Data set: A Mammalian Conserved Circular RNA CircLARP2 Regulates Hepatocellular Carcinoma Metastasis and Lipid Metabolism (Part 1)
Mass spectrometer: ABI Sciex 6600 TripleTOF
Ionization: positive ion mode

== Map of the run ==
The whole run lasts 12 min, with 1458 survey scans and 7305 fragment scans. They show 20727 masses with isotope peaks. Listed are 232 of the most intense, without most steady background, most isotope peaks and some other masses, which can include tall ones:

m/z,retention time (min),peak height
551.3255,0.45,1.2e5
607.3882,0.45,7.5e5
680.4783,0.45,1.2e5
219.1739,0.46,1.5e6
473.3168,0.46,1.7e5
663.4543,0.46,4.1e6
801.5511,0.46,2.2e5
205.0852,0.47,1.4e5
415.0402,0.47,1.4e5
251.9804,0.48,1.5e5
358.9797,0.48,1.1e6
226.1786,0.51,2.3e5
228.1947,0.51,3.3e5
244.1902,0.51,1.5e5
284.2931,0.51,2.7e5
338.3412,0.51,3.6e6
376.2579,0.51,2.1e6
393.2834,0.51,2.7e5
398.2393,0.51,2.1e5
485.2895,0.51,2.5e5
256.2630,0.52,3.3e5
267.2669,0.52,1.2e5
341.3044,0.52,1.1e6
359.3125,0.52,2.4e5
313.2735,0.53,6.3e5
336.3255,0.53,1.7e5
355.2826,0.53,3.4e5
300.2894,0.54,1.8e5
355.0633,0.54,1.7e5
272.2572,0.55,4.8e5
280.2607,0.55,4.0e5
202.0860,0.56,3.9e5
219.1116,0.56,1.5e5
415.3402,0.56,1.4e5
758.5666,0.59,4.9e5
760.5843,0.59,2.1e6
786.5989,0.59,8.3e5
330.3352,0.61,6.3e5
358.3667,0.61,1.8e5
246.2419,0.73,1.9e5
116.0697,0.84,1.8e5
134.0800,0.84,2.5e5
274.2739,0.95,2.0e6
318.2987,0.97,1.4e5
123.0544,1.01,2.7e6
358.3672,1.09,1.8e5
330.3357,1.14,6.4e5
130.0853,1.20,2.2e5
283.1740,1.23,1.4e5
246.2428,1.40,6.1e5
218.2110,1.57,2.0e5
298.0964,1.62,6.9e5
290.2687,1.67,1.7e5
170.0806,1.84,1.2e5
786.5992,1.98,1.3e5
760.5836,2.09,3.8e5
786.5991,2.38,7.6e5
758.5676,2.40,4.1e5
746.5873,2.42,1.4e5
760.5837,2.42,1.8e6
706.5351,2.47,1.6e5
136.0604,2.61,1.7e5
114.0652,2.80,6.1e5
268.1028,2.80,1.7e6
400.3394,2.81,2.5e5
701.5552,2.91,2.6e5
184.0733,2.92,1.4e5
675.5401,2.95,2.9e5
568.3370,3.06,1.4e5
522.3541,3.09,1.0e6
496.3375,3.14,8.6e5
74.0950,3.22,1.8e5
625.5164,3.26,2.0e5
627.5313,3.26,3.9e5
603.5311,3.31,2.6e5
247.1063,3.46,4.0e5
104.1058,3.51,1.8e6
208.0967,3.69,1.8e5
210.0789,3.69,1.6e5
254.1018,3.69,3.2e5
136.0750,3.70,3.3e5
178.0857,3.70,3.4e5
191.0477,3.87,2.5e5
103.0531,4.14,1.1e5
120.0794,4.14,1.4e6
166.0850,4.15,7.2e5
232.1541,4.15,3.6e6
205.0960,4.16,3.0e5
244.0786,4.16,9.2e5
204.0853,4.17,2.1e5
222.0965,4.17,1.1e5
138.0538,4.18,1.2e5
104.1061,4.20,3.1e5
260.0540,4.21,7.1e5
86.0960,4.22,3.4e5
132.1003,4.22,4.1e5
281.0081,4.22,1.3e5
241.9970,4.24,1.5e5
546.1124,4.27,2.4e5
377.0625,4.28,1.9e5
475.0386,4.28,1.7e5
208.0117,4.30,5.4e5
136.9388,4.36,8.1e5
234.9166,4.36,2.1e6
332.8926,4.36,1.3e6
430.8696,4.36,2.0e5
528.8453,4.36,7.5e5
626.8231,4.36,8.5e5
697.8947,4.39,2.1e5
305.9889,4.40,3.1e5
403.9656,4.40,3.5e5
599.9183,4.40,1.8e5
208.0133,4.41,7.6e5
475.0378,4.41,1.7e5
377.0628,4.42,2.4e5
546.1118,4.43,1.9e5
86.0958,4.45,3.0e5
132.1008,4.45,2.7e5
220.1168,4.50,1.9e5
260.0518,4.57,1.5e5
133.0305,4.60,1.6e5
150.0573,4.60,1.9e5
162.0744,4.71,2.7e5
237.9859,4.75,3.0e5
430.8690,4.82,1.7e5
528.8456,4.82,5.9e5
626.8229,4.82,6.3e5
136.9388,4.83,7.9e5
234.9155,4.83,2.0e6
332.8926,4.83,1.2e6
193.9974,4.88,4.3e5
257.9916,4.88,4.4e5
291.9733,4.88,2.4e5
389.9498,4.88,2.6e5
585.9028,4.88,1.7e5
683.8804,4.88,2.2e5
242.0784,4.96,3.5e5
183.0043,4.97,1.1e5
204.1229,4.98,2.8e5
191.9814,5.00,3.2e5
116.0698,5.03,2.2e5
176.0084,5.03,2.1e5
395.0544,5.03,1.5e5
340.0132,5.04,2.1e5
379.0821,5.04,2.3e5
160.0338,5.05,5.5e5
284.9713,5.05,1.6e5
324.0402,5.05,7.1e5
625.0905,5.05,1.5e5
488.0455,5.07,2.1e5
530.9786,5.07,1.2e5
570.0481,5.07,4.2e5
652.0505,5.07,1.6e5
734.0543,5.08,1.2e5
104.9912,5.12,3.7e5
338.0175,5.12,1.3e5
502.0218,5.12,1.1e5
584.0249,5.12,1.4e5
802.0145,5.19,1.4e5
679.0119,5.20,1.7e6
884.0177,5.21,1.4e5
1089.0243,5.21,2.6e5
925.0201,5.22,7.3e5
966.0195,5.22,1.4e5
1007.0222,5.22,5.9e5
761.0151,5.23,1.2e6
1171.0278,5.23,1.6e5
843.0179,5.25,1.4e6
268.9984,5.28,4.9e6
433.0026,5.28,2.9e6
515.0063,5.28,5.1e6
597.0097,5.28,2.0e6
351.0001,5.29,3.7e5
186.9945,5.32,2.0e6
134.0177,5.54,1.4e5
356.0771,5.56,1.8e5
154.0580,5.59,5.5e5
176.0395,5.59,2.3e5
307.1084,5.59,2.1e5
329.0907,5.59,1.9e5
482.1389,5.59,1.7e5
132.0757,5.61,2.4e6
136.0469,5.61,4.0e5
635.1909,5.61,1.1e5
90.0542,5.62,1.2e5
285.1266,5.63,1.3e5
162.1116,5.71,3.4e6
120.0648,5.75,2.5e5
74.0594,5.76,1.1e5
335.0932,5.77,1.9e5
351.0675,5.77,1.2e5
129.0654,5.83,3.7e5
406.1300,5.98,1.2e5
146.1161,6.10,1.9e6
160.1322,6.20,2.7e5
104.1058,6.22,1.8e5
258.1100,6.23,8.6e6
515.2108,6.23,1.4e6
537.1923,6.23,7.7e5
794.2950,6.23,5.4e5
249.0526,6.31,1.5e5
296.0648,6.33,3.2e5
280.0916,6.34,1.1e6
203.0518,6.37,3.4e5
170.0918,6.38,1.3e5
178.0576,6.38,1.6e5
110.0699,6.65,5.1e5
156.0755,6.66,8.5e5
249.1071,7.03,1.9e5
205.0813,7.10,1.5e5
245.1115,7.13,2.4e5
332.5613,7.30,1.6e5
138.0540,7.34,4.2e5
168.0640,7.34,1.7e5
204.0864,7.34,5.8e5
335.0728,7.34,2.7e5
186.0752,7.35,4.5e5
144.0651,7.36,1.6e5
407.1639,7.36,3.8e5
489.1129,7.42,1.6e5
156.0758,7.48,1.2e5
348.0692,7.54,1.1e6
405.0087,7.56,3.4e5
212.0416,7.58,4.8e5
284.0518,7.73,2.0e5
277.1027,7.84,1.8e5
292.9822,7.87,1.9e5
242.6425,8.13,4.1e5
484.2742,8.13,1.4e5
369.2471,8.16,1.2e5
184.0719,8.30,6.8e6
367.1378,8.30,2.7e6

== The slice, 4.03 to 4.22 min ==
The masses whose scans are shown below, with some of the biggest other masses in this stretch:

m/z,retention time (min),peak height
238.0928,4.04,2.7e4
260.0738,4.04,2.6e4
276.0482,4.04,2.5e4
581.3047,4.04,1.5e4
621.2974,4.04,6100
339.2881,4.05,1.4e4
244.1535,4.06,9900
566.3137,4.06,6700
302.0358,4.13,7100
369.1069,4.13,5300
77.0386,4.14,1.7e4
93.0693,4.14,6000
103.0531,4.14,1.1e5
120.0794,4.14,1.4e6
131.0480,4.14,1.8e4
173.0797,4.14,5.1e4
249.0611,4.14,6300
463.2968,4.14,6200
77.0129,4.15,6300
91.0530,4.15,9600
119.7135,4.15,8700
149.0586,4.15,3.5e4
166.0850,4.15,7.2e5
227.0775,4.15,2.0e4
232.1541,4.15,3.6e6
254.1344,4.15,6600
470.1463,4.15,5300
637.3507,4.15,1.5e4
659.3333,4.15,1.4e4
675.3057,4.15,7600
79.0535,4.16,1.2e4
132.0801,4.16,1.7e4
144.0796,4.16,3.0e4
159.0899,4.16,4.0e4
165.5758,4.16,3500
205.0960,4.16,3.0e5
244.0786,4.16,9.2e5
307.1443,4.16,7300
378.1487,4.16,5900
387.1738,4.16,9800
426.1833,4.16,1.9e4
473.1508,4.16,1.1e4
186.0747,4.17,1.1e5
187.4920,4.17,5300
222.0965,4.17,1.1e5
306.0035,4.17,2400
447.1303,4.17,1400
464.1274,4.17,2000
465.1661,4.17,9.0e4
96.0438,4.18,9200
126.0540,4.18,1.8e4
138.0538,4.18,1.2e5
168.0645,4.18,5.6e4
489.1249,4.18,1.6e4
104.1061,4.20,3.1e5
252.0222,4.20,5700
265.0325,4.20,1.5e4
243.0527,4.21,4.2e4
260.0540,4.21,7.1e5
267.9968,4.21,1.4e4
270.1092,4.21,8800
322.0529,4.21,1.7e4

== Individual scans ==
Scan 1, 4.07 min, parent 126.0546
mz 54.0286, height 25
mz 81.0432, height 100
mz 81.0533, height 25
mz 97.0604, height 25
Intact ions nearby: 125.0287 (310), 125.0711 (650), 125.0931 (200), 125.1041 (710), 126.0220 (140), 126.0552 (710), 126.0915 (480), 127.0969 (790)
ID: Ion formula probably C6H8NO2+. Some main peaks are unassigned, so the spectrum may be mixed. The spectrum may be mixed.

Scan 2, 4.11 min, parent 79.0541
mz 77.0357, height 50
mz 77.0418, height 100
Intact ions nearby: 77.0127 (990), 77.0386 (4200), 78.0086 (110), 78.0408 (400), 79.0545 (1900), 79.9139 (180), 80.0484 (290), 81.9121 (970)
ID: Composition C6H7+; not identified further. A better scan would help confirm this. Some main peaks are unassigned, so the spectrum may be mixed.

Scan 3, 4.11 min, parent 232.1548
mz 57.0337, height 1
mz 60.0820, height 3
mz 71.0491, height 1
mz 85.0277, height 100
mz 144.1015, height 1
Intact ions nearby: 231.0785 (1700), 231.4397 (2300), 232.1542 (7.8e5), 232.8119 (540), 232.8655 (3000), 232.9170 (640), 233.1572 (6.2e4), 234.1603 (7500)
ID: Composition C11H22NO4+; not identified further.
Assigned peaks: 85.0277: C4H5O2+

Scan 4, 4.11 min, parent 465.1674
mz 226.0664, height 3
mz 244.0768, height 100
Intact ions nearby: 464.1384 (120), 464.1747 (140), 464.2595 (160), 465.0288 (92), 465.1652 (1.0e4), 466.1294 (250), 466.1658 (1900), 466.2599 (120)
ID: Ion formula probably C16H30N2NaO12+.
Assigned peaks: 244.0768: C8H15NNaO6+

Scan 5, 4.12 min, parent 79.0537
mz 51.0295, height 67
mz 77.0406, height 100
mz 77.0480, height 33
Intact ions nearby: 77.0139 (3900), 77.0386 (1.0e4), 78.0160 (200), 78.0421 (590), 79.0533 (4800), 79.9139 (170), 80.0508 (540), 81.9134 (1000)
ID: Composition C6H7+; not identified further. A better scan would help confirm this. Some main peaks are unassigned, so the spectrum may be mixed.

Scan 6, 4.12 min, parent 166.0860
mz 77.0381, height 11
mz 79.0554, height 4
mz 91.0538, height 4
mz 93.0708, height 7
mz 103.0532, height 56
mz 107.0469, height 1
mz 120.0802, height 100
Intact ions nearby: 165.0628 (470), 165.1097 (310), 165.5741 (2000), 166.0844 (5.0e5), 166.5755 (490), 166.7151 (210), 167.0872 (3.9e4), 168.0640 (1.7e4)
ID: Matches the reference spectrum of Phenylalanine. Formula C9H11NO2, ion [M+H]+, structure NC(Cc1ccccc1)C(=O)O.
Assigned peaks: 77.0381: C6H5+ phenyl; 79.0554: C6H7+ (*c1ccccc1); 91.0538: C7H7+ benzyl/tropylium; 93.0708: C7H9+ (*Cc1ccccc1); 103.0532: C8H7+; 120.0802: C8H10N+ phenylalanine immonium

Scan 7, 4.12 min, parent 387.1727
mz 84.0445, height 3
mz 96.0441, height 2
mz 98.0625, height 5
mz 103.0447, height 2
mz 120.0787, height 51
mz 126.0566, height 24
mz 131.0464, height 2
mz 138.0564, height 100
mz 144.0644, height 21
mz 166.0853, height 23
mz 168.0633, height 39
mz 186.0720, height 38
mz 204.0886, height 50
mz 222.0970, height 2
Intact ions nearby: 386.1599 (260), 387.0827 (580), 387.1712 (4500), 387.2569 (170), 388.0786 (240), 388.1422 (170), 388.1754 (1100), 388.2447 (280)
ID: Ion formula probably C17H27N2O8+.
Assigned peaks: 144.0644: C6H10NO3+; 166.0853: C9H12NO2+
Chance of each structure for C17H23NO8 [M+NH4]+: 0.11 CC(=O)NC1C(OC(Cc2ccccc2)C(=O)O)OC(CO)C(O)C1O (in silico); 0.08 COc1cc(C(C)=O)ccc1OC1OC(CO)C(O)C(O)C1NC(C)=O; 0.81 something else

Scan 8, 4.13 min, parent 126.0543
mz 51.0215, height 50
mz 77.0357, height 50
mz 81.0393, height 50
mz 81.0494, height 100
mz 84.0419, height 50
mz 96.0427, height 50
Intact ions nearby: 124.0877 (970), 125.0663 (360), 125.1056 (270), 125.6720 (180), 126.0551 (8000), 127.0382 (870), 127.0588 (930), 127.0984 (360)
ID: Composition C6H8NO2+; not identified further. May be an in-source fragment. Some main peaks are unassigned, so the spectrum may be mixed.

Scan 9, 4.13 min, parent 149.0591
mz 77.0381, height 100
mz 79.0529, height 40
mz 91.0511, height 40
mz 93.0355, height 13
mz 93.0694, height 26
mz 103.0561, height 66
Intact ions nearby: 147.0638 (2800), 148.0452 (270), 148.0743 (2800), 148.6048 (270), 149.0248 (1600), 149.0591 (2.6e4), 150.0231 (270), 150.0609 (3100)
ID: Likely formula C9H8O2 ([M+H]+, ion C9H9O2+).
Assigned peaks: 77.0381: C6H5+; 79.0529: C6H7+; 93.0694: C7H9+

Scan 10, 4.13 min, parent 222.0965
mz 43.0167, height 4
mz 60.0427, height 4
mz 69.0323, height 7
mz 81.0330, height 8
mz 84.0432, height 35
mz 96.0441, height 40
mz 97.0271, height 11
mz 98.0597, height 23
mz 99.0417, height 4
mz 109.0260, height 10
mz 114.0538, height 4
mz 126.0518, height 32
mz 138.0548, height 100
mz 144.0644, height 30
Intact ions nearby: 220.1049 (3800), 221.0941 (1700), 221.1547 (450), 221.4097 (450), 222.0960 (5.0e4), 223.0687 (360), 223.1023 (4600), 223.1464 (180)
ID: Likely formula C8H15NO6 ([M+H]+, ion C8H16NO6+).
Assigned peaks: 43.0167: C2H3O+; 69.0323: C4H5O+; 81.0330: C5H5O+; 84.0432: C4H6NO+; 96.0441: C5H6NO+; 97.0271: C5H5O2+; 98.0597: C5H8NO+; 114.0538: C5H8NO2+; 138.0548: C7H8NO2+; 144.0644: C6H10NO3+
Chance of each structure for C8H15NO6 [M+H]+: 0.38 N-acetylglucosamine, CC(=O)NC1C(O)OC(CO)C(O)C1O; 0.11 N-Acetyl-D-Mannosamine, CC(=O)NC(C=O)C(O)C(O)C(O)CO; 0.04 CC(=O)NC(C(=O)C(O)CO)C(O)CO; 0.47 something else

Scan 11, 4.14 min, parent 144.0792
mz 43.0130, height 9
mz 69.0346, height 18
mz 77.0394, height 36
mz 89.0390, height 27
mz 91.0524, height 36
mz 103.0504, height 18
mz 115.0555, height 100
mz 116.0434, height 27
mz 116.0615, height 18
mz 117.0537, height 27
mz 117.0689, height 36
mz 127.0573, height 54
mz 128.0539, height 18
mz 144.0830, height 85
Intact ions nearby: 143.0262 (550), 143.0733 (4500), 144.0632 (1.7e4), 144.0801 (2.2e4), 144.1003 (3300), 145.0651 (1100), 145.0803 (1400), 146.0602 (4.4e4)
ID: Precursor loses HCN to 117.0689. Low-mass fragments fit 89.0390 C7H5+, 77.0394 C6H5+, 69.0346 C4H5O+.

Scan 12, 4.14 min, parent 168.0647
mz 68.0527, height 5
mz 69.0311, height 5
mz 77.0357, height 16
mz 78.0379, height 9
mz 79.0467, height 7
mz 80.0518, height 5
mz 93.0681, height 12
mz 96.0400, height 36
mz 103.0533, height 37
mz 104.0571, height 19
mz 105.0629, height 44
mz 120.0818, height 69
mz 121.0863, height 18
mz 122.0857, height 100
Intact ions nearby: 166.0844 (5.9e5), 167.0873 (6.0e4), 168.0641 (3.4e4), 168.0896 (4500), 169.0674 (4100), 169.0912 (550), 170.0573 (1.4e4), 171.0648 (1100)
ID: Composition C8H10NO3+; not identified further. A better scan would help confirm this. Some main peaks are unassigned, so the spectrum may be mixed.

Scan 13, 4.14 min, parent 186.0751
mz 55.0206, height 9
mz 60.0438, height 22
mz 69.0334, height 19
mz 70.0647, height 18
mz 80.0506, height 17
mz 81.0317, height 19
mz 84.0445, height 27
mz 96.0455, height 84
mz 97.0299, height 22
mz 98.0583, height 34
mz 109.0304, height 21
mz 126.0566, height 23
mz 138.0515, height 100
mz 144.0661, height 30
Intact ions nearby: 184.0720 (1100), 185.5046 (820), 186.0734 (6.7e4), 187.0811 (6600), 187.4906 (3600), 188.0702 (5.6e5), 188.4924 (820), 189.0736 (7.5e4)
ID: Elutes with scan 10, and the two masses fit one molecule, C8H15NO6, as [M+H]+ there and [M+H-2H2O]+ here. So this ion is probably C8H12NO4+.

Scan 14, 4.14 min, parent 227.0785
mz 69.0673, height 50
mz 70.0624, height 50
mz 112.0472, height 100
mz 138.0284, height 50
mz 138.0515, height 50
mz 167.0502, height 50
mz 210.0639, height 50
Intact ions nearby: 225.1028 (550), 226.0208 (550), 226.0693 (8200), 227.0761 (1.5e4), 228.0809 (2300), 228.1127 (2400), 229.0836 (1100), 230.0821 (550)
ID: Composition C11H12N2NaO2+; not identified further. This ion alone may not settle the call. Some main peaks are unassigned, so the spectrum may be mixed.

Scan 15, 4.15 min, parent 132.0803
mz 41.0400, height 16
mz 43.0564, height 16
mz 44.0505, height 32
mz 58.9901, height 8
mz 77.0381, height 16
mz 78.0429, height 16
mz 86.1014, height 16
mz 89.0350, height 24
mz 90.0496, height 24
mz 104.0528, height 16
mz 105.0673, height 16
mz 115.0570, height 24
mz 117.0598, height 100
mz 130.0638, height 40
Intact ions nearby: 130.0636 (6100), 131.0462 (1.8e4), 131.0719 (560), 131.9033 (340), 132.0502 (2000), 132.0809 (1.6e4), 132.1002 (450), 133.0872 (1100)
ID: Ion formula probably C9H10N+. May be an in-source fragment. Some main peaks are unassigned, so the spectrum may be mixed.

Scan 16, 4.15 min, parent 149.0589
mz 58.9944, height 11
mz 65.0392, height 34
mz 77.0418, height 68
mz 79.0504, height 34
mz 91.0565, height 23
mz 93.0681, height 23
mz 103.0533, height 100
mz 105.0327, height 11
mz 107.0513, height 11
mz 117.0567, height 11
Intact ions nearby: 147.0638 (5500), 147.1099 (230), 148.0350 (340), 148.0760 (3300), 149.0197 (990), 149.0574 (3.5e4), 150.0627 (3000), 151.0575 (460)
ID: Composition C9H9O2+; not identified further. A better scan would help confirm this. Some main peaks are unassigned, so the spectrum may be mixed.

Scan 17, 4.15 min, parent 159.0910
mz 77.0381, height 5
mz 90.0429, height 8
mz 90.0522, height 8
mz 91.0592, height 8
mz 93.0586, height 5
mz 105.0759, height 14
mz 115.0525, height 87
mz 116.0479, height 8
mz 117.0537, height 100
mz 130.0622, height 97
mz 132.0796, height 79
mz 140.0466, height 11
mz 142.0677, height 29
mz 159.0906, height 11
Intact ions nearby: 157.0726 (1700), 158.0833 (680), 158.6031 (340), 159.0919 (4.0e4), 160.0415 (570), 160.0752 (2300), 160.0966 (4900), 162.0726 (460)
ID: Composition C10H11N2+; not identified further. This ion alone may not settle the call. Some main peaks are unassigned, so the spectrum may be mixed.

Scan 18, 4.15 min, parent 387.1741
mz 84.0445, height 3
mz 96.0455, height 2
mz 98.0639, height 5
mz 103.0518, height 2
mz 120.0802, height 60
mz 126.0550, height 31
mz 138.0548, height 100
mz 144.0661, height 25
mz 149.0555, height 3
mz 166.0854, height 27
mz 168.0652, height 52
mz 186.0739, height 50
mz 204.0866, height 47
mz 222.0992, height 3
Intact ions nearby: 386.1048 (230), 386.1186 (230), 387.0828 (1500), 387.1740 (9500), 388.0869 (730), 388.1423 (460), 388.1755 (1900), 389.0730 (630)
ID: Ion formula probably C17H27N2O8+.
Assigned peaks: 120.0802: C8H10N+; 126.0550: C6H8NO2+; 138.0548: C7H8NO2+; 144.0661: C6H10NO3+; 166.0854: C9H12NO2+; 168.0652: C8H10NO3+; 204.0866: C8H14NO5+
Chance of each structure for C17H23NO8 [M+NH4]+: 0.11 CC(=O)NC1C(OC(Cc2ccccc2)C(=O)O)OC(CO)C(O)C1O (in silico); 0.08 COc1cc(C(C)=O)ccc1OC1OC(CO)C(O)C(O)C1NC(C)=O; 0.81 something else

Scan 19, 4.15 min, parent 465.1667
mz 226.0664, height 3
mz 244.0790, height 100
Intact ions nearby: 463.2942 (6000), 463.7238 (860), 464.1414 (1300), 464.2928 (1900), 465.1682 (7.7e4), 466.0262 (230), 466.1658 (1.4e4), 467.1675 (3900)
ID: Comes out with scan 10, and the two masses fit one molecule, C8H15NO6, as [M+H]+ there and [2M+Na]+ here. So this ion is probably C16H30N2NaO12+.

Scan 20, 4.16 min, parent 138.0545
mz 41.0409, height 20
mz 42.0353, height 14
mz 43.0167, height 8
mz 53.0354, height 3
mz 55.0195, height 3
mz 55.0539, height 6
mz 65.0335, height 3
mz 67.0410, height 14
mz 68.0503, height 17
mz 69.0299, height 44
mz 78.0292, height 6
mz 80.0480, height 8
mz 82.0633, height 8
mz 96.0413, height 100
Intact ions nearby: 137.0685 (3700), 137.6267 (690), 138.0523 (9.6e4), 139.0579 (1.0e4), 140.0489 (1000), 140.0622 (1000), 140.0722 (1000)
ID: Comes out with scan 10, whose fragments include this mass, so it may be a piece broken off in the ion source. Going by this scan only: Composition C7H8NO2+; not identified further. May be an in-source fragment. Some main peaks are unassigned, so the spectrum may be mixed.

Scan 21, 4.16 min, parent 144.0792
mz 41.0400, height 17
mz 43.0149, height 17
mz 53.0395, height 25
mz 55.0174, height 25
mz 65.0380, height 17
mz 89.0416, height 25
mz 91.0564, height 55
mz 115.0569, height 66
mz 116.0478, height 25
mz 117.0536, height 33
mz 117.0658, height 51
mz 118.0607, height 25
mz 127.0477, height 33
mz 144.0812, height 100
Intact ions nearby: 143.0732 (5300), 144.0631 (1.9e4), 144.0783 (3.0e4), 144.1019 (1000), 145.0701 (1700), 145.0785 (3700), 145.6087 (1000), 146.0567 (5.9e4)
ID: Composition C10H10N+; not identified further. May be an in-source fragment. Some main peaks are unassigned, so the spectrum may be mixed.

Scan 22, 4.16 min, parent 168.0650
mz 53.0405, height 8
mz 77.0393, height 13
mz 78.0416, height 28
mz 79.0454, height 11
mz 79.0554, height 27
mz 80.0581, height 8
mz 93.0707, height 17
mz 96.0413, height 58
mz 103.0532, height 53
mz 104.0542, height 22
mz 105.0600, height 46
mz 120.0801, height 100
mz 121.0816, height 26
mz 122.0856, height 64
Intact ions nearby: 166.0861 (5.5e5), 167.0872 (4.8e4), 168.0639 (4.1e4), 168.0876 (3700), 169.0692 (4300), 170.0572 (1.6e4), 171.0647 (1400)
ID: Composition C8H10NO3+; not identified further. Some main peaks are unassigned, so the spectrum may be mixed.

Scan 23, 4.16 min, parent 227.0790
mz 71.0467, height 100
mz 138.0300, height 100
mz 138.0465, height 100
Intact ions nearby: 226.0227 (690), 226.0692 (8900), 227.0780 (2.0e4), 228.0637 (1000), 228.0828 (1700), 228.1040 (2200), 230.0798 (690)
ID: Composition C11H12N2NaO2+; not identified further. This ion alone may not settle the call.
Assigned peaks: 138.0300: C8H5NNa+

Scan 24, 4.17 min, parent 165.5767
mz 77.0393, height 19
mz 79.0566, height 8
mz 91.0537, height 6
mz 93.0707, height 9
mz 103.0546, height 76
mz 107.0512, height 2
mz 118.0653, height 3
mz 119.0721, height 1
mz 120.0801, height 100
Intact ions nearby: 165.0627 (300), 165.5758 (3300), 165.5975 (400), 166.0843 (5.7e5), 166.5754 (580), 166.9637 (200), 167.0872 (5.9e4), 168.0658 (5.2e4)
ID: No annotation. The spectrum may be mixed.

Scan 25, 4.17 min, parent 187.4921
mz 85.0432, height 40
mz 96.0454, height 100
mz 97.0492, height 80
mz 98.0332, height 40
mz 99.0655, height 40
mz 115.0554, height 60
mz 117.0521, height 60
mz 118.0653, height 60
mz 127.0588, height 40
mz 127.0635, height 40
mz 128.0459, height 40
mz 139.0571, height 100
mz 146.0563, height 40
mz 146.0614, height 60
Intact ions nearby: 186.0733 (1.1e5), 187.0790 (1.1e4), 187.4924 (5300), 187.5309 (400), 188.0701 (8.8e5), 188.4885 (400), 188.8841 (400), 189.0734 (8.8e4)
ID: Unassigned. The spectrum may be mixed.

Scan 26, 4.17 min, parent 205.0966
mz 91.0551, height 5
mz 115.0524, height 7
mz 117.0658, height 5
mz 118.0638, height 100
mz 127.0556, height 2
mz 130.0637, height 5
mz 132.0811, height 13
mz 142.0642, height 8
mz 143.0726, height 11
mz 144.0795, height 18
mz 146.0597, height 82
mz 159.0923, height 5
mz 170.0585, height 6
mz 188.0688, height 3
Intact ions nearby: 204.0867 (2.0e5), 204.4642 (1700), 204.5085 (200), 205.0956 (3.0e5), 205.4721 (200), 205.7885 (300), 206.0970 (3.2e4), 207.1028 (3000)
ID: Appears at about the same time as scan 14, and together they fit one molecule, C11H12N2O2, as [M+Na]+ there and [M+H]+ here. [M+H]+ of Tryptophan (C11H12N2O2); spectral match. NC(Cc1c[nH]c2ccccc12)C(=O)O.
Assigned peaks: 91.0551: C7H7+; 117.0658: C4H9N2O2+; 118.0638: C8H8N+ (*c1c[nH]c2ccccc12); 130.0637: C9H8N+ indolylmethyl (quinolinium); 132.0811: C9H10N+ (*Cc1c[nH]c2ccccc12); 142.0642: C10H8N+; 144.0795: C10H10N+; 146.0597: C9H8NO+; 159.0923: C10H11N2+ tryptophan immonium; 170.0585: C11H8NO+; 188.0688: C11H10NO2+

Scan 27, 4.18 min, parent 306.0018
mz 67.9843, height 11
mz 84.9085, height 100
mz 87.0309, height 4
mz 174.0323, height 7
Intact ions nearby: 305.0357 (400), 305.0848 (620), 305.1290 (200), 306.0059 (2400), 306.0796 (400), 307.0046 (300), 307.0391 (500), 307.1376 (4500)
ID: Reads as inorganic or metal-containing ion.

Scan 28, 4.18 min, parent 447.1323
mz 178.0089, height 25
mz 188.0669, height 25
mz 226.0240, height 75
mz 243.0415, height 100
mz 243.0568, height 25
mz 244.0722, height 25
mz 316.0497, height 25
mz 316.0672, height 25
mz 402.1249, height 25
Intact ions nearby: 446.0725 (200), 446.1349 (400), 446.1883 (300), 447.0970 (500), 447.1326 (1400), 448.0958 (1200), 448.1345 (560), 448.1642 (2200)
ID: Ranked ion formulas (unconfirmed): C20H23N4O6S+, score 0.28.

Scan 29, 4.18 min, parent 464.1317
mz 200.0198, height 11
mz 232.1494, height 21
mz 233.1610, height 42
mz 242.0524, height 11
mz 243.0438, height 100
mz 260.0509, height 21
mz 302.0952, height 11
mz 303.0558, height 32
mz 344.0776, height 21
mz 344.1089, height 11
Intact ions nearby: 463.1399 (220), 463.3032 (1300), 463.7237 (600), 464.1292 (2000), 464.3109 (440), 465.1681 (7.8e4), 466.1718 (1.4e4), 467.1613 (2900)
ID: Ranked ion formulas (unconfirmed): C17H26N3O10S+, score 0.08.

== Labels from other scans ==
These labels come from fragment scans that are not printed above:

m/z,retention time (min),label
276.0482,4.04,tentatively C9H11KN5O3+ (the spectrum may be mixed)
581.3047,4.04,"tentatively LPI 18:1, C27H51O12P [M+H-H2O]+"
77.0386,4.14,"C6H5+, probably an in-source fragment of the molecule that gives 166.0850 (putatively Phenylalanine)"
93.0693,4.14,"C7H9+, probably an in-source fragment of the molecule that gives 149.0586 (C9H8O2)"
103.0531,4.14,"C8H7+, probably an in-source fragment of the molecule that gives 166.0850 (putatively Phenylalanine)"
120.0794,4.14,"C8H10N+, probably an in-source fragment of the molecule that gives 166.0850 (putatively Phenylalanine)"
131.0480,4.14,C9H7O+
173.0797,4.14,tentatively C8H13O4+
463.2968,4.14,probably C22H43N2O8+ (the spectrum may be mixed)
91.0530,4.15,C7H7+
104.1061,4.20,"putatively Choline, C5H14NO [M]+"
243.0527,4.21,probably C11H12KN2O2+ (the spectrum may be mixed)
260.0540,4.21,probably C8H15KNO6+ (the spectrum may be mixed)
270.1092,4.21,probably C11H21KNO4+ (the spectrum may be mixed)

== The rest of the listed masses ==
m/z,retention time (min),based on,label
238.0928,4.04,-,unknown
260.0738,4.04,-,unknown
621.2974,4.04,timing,probably [M+Na]+ of the molecule that gives 581.3047 (tentatively LPI 18:1)
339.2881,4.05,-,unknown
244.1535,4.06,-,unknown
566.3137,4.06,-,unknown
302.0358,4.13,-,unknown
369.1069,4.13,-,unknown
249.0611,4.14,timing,probably [M+2Na-H]+ of the molecule that gives 205.0960 (putatively Tryptophan)
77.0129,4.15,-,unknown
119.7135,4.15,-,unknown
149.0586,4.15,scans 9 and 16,probably C9H8O2 [M+H]+
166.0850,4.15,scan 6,"putatively Phenylalanine, C9H11NO2 [M+H]+"
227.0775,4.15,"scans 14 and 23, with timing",probably [M+Na]+ of the molecule that gives 205.0960 (putatively Tryptophan)
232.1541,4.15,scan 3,C11H22NO4+
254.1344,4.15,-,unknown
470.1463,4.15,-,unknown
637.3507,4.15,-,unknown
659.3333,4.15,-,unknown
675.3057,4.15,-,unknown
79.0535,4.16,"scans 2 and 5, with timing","C6H7+, probably an in-source fragment of the molecule that gives 149.0586 (C9H8O2)"
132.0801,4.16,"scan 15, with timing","C9H10N+, probably an in-source fragment of the molecule that gives 205.0960 (putatively Tryptophan)"
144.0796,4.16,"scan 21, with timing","C10H10N+, probably an in-source fragment of the molecule that gives 205.0960 (putatively Tryptophan)"
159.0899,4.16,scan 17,probably C10H11N2+ (the spectrum may be mixed)
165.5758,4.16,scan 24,unknown
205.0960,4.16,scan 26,"putatively Tryptophan, C11H12N2O2 [M+H]+"
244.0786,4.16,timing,probably [M+Na]+ of the molecule that gives 222.0965 (C8H15NO6)
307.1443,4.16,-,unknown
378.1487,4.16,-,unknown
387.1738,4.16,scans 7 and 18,tentatively C17H27N2O8+
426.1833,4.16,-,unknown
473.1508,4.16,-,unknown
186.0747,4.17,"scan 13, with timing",probably [M+H-2H2O]+ of the molecule that gives 222.0965 (C8H15NO6)
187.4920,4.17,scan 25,unknown
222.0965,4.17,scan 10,probably C8H15NO6 [M+H]+
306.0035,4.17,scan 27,probably an inorganic or metal-containing ion
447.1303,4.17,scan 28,unknown
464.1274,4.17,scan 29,unknown
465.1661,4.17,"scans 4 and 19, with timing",probably [2M+Na]+ of the molecule that gives 222.0965 (C8H15NO6)
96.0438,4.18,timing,probably an in-source fragment of the molecule that gives 222.0965 (C8H15NO6)
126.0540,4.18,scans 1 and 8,tentatively C6H8NO2+ (the spectrum may be mixed)
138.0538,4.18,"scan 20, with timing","C7H8NO2+, probably an in-source fragment of the molecule that gives 222.0965 (C8H15NO6)"
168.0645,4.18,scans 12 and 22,probably C8H10NO3+ (the spectrum may be mixed)
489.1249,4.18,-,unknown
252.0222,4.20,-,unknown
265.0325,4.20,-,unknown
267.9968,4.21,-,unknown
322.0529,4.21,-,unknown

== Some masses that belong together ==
- At 4.04 min, 2 masses probably come from one molecule, tentatively LPI 18:1 (C27H51O12P): 581.3047 [M+H-H2O]+ and 621.2974 [M+Na]+.
- At 4.15 min, 4 masses probably come from one molecule, putatively Phenylalanine (C9H11NO2): 166.0850 [M+H]+, 77.0386 fragment, 103.0531 fragment and 120.0794 fragment.
- At 4.15 min, 3 masses probably come from one molecule, C9H8O2: 149.0586 [M+H]+, 79.0535 fragment and 93.0693 fragment.
- At 4.16 min, 5 masses probably come from one molecule, putatively Tryptophan (C11H12N2O2): 205.0960 [M+H]+, 227.0775 [M+Na]+, 249.0611 [M+2Na-H]+, 132.0801 fragment and 144.0796 fragment.
- At 4.17 min, 6 masses probably come from one molecule, C8H15NO6: 222.0965 [M+H]+, 244.0786 [M+Na]+, 186.0747 [M+H-2H2O]+, 465.1661 [2M+Na]+, 96.0438 fragment and 138.0538 fragment.